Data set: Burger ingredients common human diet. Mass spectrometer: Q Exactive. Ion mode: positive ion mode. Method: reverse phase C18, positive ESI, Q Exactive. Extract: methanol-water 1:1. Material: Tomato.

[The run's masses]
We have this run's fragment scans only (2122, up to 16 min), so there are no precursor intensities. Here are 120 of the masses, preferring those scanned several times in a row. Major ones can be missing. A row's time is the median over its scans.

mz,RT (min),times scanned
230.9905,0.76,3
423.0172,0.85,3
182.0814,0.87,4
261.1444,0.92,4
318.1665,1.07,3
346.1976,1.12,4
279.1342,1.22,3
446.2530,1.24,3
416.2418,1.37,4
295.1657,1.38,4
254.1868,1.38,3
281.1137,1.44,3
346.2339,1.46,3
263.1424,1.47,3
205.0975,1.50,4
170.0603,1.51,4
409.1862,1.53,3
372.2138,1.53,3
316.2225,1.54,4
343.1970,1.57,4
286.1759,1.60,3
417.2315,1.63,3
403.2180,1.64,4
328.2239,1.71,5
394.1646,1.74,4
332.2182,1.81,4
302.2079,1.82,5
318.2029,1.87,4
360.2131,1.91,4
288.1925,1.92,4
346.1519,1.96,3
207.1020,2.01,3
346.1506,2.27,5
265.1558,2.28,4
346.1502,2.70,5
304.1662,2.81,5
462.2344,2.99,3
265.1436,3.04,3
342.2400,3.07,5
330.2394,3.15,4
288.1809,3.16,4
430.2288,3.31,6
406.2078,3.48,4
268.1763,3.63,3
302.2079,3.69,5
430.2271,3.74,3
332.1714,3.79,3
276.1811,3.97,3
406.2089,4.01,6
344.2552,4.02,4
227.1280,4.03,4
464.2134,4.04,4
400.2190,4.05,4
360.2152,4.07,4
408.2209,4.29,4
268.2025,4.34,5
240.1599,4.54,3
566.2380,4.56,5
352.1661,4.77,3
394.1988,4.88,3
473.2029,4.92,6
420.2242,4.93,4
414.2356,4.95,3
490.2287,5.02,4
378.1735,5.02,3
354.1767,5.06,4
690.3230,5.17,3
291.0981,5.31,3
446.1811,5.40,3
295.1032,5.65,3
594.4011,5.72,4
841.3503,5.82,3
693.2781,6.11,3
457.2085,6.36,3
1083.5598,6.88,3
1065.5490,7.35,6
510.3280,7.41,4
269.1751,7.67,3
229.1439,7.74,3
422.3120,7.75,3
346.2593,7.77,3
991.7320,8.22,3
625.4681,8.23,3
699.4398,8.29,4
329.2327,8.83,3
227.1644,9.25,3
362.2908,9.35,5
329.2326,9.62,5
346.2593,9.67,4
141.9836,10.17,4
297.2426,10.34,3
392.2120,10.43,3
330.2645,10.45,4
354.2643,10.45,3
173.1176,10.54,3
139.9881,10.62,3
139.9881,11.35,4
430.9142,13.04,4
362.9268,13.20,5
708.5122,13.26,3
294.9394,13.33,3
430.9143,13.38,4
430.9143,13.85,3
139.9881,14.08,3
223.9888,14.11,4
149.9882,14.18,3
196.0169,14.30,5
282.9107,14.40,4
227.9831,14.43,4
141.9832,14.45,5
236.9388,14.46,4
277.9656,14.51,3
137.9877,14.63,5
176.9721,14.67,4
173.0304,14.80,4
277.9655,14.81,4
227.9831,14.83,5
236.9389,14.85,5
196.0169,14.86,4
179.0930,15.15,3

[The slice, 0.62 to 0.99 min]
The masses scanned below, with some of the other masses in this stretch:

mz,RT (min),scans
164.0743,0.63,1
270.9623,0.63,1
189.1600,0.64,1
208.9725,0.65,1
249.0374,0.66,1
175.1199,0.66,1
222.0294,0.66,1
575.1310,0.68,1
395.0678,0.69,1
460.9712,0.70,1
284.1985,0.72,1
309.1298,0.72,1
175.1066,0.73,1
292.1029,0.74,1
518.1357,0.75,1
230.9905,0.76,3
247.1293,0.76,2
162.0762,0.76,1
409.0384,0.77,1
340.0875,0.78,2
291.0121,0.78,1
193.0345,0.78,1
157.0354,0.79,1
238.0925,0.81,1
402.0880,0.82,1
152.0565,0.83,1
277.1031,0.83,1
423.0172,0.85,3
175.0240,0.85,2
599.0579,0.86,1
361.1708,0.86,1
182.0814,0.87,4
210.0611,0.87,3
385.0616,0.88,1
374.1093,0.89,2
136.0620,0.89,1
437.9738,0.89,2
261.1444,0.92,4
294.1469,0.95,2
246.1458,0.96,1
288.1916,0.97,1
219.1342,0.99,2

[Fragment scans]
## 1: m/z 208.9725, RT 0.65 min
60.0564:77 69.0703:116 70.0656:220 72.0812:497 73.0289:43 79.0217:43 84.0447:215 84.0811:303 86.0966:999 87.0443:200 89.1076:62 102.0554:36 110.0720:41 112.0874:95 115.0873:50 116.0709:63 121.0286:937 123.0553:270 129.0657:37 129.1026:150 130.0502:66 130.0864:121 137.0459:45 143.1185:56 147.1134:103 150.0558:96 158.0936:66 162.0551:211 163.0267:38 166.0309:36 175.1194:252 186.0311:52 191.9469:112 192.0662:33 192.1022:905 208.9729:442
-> Reads as inorganic or metal-containing ion. This scan alone may not settle the call.

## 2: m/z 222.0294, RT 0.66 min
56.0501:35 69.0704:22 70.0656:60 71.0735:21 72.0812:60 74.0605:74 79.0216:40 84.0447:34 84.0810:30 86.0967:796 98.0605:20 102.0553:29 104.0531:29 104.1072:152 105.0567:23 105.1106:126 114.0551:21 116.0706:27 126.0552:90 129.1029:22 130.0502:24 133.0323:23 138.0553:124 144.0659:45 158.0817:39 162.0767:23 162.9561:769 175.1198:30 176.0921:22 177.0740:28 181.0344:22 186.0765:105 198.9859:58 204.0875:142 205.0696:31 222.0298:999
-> [M+K]+ of C5H14NO4P; best candidate, uncertain: Phosphocholine, C[N+](C)(C)CCOP(=O)([O-])O.
Assigned peaks:
- 56.0501 C3H6N+
- 70.0656 C4H8N+
- 72.0812 C4H10N+
- 74.0605 C3H8NO+
- 84.0447 C4H6NO+
- 86.0967 C5H12N+
- 104.1072 C5H14NO+
- 162.9561 C2H5KO4P+ (loss of C3H9N)
- 222.0298 C5H14KNO4P+ precursor
Possible structures for C5H14NO4P [M+K]+ (probability):
- 58% Phosphocholine, C[N+](C)(C)CCOP(=O)([O-])O
- 42% not listed

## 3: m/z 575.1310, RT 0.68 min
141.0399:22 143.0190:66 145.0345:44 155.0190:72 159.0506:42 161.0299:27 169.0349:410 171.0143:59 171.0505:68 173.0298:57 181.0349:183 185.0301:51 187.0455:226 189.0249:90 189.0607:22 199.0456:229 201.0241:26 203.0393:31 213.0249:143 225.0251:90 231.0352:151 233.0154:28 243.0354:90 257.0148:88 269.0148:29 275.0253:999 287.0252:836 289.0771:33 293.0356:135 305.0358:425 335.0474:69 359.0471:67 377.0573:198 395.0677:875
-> Mass differences fit C6H12O6 to 395.0677. Formula candidates: C29H23N2O11+ 0.13.

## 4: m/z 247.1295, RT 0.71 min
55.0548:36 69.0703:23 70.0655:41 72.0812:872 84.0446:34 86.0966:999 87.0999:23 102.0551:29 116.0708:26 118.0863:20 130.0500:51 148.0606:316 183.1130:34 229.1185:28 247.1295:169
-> Likely Val-Glu, CC(C)C(N)C(=O)NC(CCC(=O)O)C(=O)O or a close isomer (C10H18N2O5, [M+H]+). Class: Carboxylic acids and derivatives.
Assigned peaks:
- 70.0655 C4H8N+
- 72.0812 C4H10N+
- 86.0966 C5H12N+
- 130.0500 C5H8NO3+
- 148.0606 C5H10NO4+ (loss of C5H9NO)
- 247.1295 C10H19N2O5+ precursor

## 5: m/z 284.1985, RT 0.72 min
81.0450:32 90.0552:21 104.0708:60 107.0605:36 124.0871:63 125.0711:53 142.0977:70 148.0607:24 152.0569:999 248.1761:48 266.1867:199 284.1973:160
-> Low-mass fragments fit 142.0977 C6H12N3O+, 125.0711 C6H9N2O+, 124.0871 C6H10N3+, 104.0708 C4H10NO2+.

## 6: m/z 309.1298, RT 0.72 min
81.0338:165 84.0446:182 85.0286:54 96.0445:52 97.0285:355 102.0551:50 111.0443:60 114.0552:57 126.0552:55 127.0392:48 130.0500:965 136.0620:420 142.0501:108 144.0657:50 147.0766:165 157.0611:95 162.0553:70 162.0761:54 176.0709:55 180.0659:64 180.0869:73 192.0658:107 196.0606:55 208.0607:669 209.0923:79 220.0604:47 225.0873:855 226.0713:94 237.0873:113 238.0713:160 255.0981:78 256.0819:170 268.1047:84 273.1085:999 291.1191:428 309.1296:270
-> Likely formula C11H20N2O8 ([M+H]+, ion C11H21N2O8+).
Assigned peaks:
- 81.0338 C5H5O+
- 84.0446 C4H6NO+
- 85.0286 C4H5O2+
- 96.0445 C5H6NO+
- 97.0285 C5H5O2+
- 102.0551 C4H8NO2+
- 111.0443 C6H7O2+
- 114.0552 C5H8NO2+
- 126.0552 C6H8NO2+
- 127.0392 C6H7O3+
- 130.0500 C5H8NO3+
- 142.0501 C6H8NO3+
- 144.0657 C6H10NO3+
- 147.0766 C5H11N2O3+
- 157.0611 C6H9N2O3+
- 162.0553 C9H8NO2+
- 162.0761 C6H12NO4+
- 176.0709 C10H10NO2+
- 180.0659 C9H10NO3+
- 180.0869 C6H14NO5+
- 192.0658 C10H10NO3+
- 196.0606 C9H10NO4+
- 208.0607 C10H10NO4+
- 209.0923 C10H13N2O3+
- 220.0604 C11H10NO4+
- 225.0873 C10H13N2O4+
- 226.0713 C10H12NO5+
- 237.0873 C11H13N2O4+
- 238.0713 C11H12NO5+
- 255.0981 C11H15N2O5+ (loss of 3 H2O)
- 256.0819 C11H14NO6+ (loss of 2 H2O + NH3)
- 273.1085 C11H17N2O6+ (loss of 2 H2O)
- 291.1191 C11H19N2O7+ (loss of H2O)
- 309.1296 C11H21N2O8+ precursor
Possible structures for C11H20N2O8 [M+H]+ (probability):
- 45% NC(=O)CCC(NCC(=O)C(O)C(O)C(O)CO)C(=O)O
- 3% NC(=O)CCC(NC(C=O)C(O)C(O)C(O)CO)C(=O)O (in silico)
- 52% not listed

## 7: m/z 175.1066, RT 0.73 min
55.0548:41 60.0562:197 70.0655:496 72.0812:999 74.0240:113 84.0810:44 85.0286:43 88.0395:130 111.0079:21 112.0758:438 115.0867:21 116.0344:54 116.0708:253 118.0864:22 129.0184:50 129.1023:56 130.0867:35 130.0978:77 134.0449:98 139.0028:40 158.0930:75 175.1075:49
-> [M+H]+ of C7H14N2O3; a weak lead is Gly-Val, CC(C)C(NC(=O)CN)C(=O)O or something close to it. Class: Carboxylic acids and derivatives.
Assigned peaks:
- 55.0548 C4H7+
- 70.0655 C4H8N+
- 72.0812 C4H10N+
- 74.0240 C2H4NO2+
- 84.0810 C5H10N+ (loss of C2H5NO3)
- 85.0286 C4H5O2+ (loss of C3H10N2O)
- 88.0395 C3H6NO2+ (loss of C4H9NO)
- 112.0758 C6H10NO+ (loss of CH5NO2)
- 116.0344 C4H6NO3+ (loss of C3H9N)
- 116.0708 C5H10NO2+ (loss of C2H5NO)
- 129.1023 C6H13N2O+ (loss of CH2O2)
- 175.1075 C7H15N2O3+ precursor
Possible structures for C7H14N2O3 [M+H]+ (probability):
- 30% Gly-Val, CC(C)C(NC(=O)CN)C(=O)O
- 70% not listed

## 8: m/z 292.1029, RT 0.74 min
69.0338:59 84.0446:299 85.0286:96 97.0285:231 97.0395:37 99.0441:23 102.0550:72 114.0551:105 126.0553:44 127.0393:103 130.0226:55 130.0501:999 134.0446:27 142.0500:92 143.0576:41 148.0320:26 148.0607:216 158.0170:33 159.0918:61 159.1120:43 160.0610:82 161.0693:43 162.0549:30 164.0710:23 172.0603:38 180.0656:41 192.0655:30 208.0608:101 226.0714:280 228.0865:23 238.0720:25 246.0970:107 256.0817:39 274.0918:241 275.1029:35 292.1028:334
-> Ion formula C11H18NO8+; adduct and structure open. Class: Carboxylic acids and derivatives.
Assigned peaks:
- 69.0338 C4H5O+
- 84.0446 C4H6NO+
- 85.0286 C4H5O2+
- 97.0285 C5H5O2+
- 102.0550 C4H8NO2+
- 114.0551 C5H8NO2+
- 126.0553 C6H8NO2+
- 127.0393 C6H7O3+
- 130.0501 C5H8NO3+
- 142.0500 C6H8NO3+
- 148.0607 C5H10NO4+
- 160.0610 C6H10NO4+
- 180.0656 C9H10NO3+
- 208.0608 C10H10NO4+
- 226.0714 C10H12NO5+
- 246.0970 C10H16NO6+ (loss of CH2O2)
- 274.0918 C11H16NO7+ (loss of H2O)
- 292.1028 C11H18NO8+ precursor

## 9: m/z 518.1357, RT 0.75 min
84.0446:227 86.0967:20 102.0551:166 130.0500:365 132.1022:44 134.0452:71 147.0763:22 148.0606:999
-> Low-mass fragments fit 148.0606 C5H10NO4+, 130.0500 C5H8NO3+, 102.0551 C4H8NO2+, 84.0446 C4H6NO+. Formula candidates: C30H20N3O6+ 0.34.

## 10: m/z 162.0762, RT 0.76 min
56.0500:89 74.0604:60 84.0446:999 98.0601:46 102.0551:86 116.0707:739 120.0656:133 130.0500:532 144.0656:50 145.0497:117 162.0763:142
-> Putatively Glutamic acid gamma methyl ester (C6H11NO4, [M+H]+): COC(=O)CCC(N)C(=O)O.
Assigned peaks:
- 56.0500 C3H6N+
- 84.0446 C4H6NO+ (loss of C2H6O3)
- 98.0601 C5H8NO+ (loss of CH2O2 + H2O)
- 102.0551 C4H8NO2+ (loss of C2H4O2)
- 116.0707 C5H10NO2+ (loss of CH2O2)
- 130.0500 C5H8NO3+ (loss of CH4O)
- 144.0656 C6H10NO3+ (loss of H2O)
- 145.0497 C6H9O4+ (loss of NH3)
- 162.0763 C6H12NO4+ precursor

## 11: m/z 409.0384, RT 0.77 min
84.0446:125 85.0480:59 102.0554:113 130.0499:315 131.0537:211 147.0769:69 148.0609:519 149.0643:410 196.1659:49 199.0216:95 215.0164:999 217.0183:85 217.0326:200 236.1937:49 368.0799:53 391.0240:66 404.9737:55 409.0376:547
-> Low-mass fragments fit 148.0609 C5H10NO4+, 147.0769 C5H11N2O3+, 130.0499 C5H8NO3+, 102.0554 C4H8NO2+, 84.0446 C4H6NO+.

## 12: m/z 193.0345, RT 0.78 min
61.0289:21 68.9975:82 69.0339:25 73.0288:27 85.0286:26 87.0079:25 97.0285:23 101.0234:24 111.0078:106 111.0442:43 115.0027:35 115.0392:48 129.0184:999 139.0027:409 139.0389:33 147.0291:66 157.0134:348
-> [M+H]+, C6H8O7, O=C(O)CC(O)(CC(=O)O)C(=O)O, Citric acid [level 2].
Assigned peaks:
- 68.9975 C3HO2+
- 111.0078 C5H3O3+
- 115.0027 C4H3O4+ (loss of C2H6O3)
- 129.0184 C5H5O4+ (loss of CH2O2 + H2O)
- 147.0291 C5H7O5+ (loss of CH2O2)
- 157.0134 C6H5O5+ (loss of 2 H2O)

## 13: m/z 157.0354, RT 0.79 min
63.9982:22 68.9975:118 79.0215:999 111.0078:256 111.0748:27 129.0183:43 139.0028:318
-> Ion formula C4H13O2S2+; adduct and structure open.
Assigned peaks:
- 79.0215 C2H7OS+ (loss of C2H6OS)

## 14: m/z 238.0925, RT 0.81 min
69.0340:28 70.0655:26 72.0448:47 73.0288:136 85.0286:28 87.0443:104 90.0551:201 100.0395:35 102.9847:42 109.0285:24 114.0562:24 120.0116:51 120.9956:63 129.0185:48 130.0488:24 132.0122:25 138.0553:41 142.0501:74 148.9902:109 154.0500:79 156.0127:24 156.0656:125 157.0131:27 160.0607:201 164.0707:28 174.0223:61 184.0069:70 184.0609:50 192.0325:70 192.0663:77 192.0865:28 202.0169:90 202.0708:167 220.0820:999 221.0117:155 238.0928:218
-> Likely formula C8H15NO7 ([M+H]+, ion C8H16NO7+).
Assigned peaks:
- 72.0448 C3H6NO+
- 73.0288 C3H5O2+
- 87.0443 C4H7O2+
- 90.0551 C3H8NO2+
- 129.0185 C5H5O4+
- 138.0553 C7H8NO2+
- 142.0501 C6H8NO3+
- 154.0500 C7H8NO3+
- 156.0656 C7H10NO3+
- 160.0607 C6H10NO4+ (loss of C2H6O3)
- 184.0609 C8H10NO4+ (loss of 3 H2O)
- 202.0708 C8H12NO5+ (loss of 2 H2O)
- 220.0820 C8H14NO6+ (loss of H2O)
- 238.0928 C8H16NO7+ precursor
Possible structures for C8H15NO7 [M+H]+ (probability):
- 7% 2-(2,3,4,5,6-pentahydroxyhexylideneamino)acetic acid, O=C(O)CN=CC(O)C(O)C(O)C(O)CO
- 6% CC(NC(=O)C(O)C(O)C(O)CO)C(=O)O (in silico)
- 6% O=CC(NCC(=O)O)C(O)C(O)C(O)CO
- 81% not listed

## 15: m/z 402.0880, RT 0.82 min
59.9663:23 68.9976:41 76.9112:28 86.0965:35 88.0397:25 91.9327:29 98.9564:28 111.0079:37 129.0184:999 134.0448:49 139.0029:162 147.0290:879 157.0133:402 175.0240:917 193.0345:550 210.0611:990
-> Elutes with scan 12, and together they fit one molecule, C6H8O7, as [M+H]+ there and [2M+NH4]+ here. So this ion is probably C12H20NO14+.
Assigned peaks:
- 68.9976 C3HO2+
- 129.0184 C5H5O4+
- 147.0290 C5H7O5+
- 157.0133 C6H5O5+
- 175.0240 C6H7O6+
- 193.0345 C6H9O7+
- 210.0611 C6H12NO7+

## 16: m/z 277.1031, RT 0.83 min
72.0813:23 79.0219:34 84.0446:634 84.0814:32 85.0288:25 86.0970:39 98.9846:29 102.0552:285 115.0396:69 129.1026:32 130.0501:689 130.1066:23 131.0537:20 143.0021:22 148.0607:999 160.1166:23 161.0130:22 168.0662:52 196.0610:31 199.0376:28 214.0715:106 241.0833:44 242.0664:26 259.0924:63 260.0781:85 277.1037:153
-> C10H16N2O7, seen as [M+H]+. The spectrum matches .gamma.-Glutamyl-L-glutamic Acid, NC(CCC(=O)NC(CCC(=O)O)C(=O)O)C(=O)O (MSI level 2). Compound class: Carboxylic acids and derivatives.
Assigned peaks:
- 84.0446 C4H6NO+
- 84.0814 C5H10N+
- 85.0288 C4H5O2+
- 102.0552 C4H8NO2+
- 130.0501 C5H8NO3+
- 148.0607 C5H10NO4+
- 168.0662 C8H10NO3+
- 196.0610 C9H10NO4+
- 214.0715 C9H12NO5+ (loss of CH5NO2)
- 242.0664 C10H12NO6+ (loss of H2O + NH3)
- 259.0924 C10H15N2O6+ (loss of H2O)
- 277.1037 C10H17N2O7+ precursor

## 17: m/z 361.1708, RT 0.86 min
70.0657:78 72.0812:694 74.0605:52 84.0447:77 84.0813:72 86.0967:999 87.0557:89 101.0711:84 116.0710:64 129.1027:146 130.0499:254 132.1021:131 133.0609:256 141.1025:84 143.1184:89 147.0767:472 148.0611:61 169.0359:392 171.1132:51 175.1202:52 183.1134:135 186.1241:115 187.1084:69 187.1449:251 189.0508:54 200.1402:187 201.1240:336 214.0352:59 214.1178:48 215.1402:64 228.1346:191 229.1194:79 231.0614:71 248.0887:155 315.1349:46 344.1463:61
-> Likely formula C14H24N4O7 ([M+H]+, ion C14H25N4O7+).
Assigned peaks:
- 70.0657 C4H8N+
- 72.0812 C4H10N+
- 74.0605 C3H8NO+
- 84.0447 C4H6NO+
- 84.0813 C5H10N+
- 86.0967 C5H12N+
- 87.0557 C3H7N2O+
- 101.0711 C4H9N2O+
- 116.0710 C5H10NO2+
- 129.1027 C6H13N2O+
- 130.0499 C5H8NO3+
- 132.1021 C6H14NO2+
- 133.0609 C4H9N2O3+
- 141.1025 C7H13N2O+
- 143.1184 C7H15N2O+
- 147.0767 C5H11N2O3+
- 148.0611 C5H10NO4+
- 169.0359 C5H5N4O3+
- 171.1132 C8H15N2O2+
- 175.1202 C6H15N4O2+
- 183.1134 C9H15N2O2+
- 186.1241 C8H16N3O2+
- 187.1084 C8H15N2O3+
- 187.1449 C9H19N2O2+
- 189.0508 C6H9N2O5+
- 200.1402 C9H18N3O2+
- 201.1240 C9H17N2O3+
- 214.0352 C8H8NO6+
- 215.1402 C10H19N2O3+
- 228.1346 C10H18N3O3+
- 229.1194 C10H17N2O4+
- 231.0614 C8H11N2O6+
- 248.0887 C8H14N3O6+
- 344.1463 C14H22N3O7+ (loss of NH3)
Possible structures for C14H24N4O7 [M+H]+ (probability):
- 9% Glu-Val-Asn, CC(C)C(NC(=O)C(N)CCC(=O)O)C(=O)NC(CC(N)=O)C(=O)O
- 3% Glu-Asn-Val, CC(C)C(NC(=O)C(CC(N)=O)NC(=O)C(N)CCC(=O)O)C(=O)O
- 88% not listed

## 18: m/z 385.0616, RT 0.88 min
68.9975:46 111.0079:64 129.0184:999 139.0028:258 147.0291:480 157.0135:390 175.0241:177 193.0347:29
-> Ion formula C12H17O14+; adduct and structure open. Class: Carboxylic acids and derivatives.
Assigned peaks:
- 68.9975 C3HO2+
- 111.0079 C5H3O3+
- 129.0184 C5H5O4+
- 147.0291 C5H7O5+
- 157.0135 C6H5O5+
- 175.0241 C6H7O6+

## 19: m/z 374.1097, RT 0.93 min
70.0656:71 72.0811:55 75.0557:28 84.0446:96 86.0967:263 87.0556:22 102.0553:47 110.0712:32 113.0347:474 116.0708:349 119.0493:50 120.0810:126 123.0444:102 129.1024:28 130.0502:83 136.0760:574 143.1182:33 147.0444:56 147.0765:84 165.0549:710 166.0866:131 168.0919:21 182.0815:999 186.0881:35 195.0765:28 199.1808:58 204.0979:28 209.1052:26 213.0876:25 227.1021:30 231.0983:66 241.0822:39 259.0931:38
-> Low-mass fragments fit 166.0866 C9H12NO2+, 147.0765 C5H11N2O3+, 136.0760 C8H10NO+, 130.0502 C5H8NO3+, 123.0444 C7H7O2+, 120.0810 C8H10N+, 116.0708 C5H10NO2+, 113.0347 C4H5N2O2+, 86.0967 C5H12N+, 84.0446 C4H6NO+, 72.0811 C4H10N+, 70.0656 C4H8N+. Formula candidates: C16H16N5O6+ 0.43.

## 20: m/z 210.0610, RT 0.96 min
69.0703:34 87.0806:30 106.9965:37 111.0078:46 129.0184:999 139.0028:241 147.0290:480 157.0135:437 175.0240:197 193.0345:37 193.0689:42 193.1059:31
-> Citric acid, C6H8O7, [M+NH4]+, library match (level 2). SMILES O=C(O)CC(O)(CC(=O)O)C(=O)O. Class: Organic acids and derivatives / Carboxylic acids and derivatives.
Assigned peaks:
- 111.0078 C5H3O3+
- 129.0184 C5H5O4+
- 147.0290 C5H7O5+ (loss of CH5NO2)
- 157.0135 C6H5O5+ (loss of 2 H2O + NH3)
- 175.0240 C6H7O6+ (loss of H2O + NH3)
- 193.0345 C6H9O7+ (loss of NH3)

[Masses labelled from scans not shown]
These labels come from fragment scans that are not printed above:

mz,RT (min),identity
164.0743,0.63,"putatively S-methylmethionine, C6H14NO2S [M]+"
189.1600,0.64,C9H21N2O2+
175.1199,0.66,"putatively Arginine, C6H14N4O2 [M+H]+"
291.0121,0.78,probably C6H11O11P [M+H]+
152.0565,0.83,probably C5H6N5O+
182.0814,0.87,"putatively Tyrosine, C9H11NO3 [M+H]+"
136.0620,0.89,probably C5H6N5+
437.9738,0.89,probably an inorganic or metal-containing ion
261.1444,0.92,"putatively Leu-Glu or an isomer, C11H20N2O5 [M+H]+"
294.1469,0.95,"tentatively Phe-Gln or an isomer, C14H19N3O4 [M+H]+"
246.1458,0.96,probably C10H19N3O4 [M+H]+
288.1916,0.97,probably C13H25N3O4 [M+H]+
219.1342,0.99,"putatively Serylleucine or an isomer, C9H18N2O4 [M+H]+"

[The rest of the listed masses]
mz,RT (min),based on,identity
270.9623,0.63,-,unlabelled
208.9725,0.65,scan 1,probably an inorganic or metal-containing ion
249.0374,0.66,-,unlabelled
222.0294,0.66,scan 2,"tentatively Phosphocholine, C5H14NO4P [M+K]+"
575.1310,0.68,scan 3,unlabelled
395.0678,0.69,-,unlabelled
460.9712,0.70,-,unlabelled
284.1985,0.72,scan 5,unlabelled
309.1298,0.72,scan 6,probably C11H20N2O8 [M+H]+
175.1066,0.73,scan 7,"tentatively Gly-Val or an isomer, C7H14N2O3 [M+H]+"
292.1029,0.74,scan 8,C11H18NO8+
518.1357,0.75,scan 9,unlabelled
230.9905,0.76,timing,probably [M+K]+ of the molecule that gives 193.0345 (putatively Citric acid)
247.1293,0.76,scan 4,"likely Val-Glu or an isomer, C10H18N2O5 [M+H]+"
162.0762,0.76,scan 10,"putatively Glutamic acid gamma methyl ester, C6H11NO4 [M+H]+"
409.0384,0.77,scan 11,unlabelled
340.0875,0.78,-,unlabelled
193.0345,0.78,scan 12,"putatively Citric acid, C6H8O7 [M+H]+"
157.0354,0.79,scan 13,C4H13O2S2+
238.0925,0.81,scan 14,probably C8H15NO7 [M+H]+
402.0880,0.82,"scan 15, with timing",probably [2M+NH4]+ of the molecule that gives 193.0345 (putatively Citric acid)
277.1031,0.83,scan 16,"putatively .gamma.-Glutamyl-L-glutamic Acid, C10H16N2O7 [M+H]+"
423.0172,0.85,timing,probably [2M+K]+ of the molecule that gives 193.0345 (putatively Citric acid)
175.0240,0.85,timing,probably [M+H-H2O]+ of the molecule that gives 193.0345 (putatively Citric acid)
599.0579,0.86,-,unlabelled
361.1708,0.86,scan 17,probably C14H24N4O7 [M+H]+
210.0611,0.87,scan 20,"putatively Citric acid, C6H8O7 [M+NH4]+"
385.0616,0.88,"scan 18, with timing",probably [2M+H]+ of the molecule that gives 210.0611 (putatively Citric acid)
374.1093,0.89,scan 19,unlabelled

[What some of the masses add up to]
- At 0.78 min, 5 masses probably come from one molecule, putatively Citric acid (C6H8O7): 193.0345 [M+H]+, 230.9905 [M+K]+, 175.0240 [M+H-H2O]+, 402.0880 [2M+NH4]+ and 423.0172 [2M+K]+.
- At 0.87 min, 2 masses probably come from one molecule, putatively Citric acid (C6H8O7): 210.0611 [M+NH4]+ and 385.0616 [2M+H]+.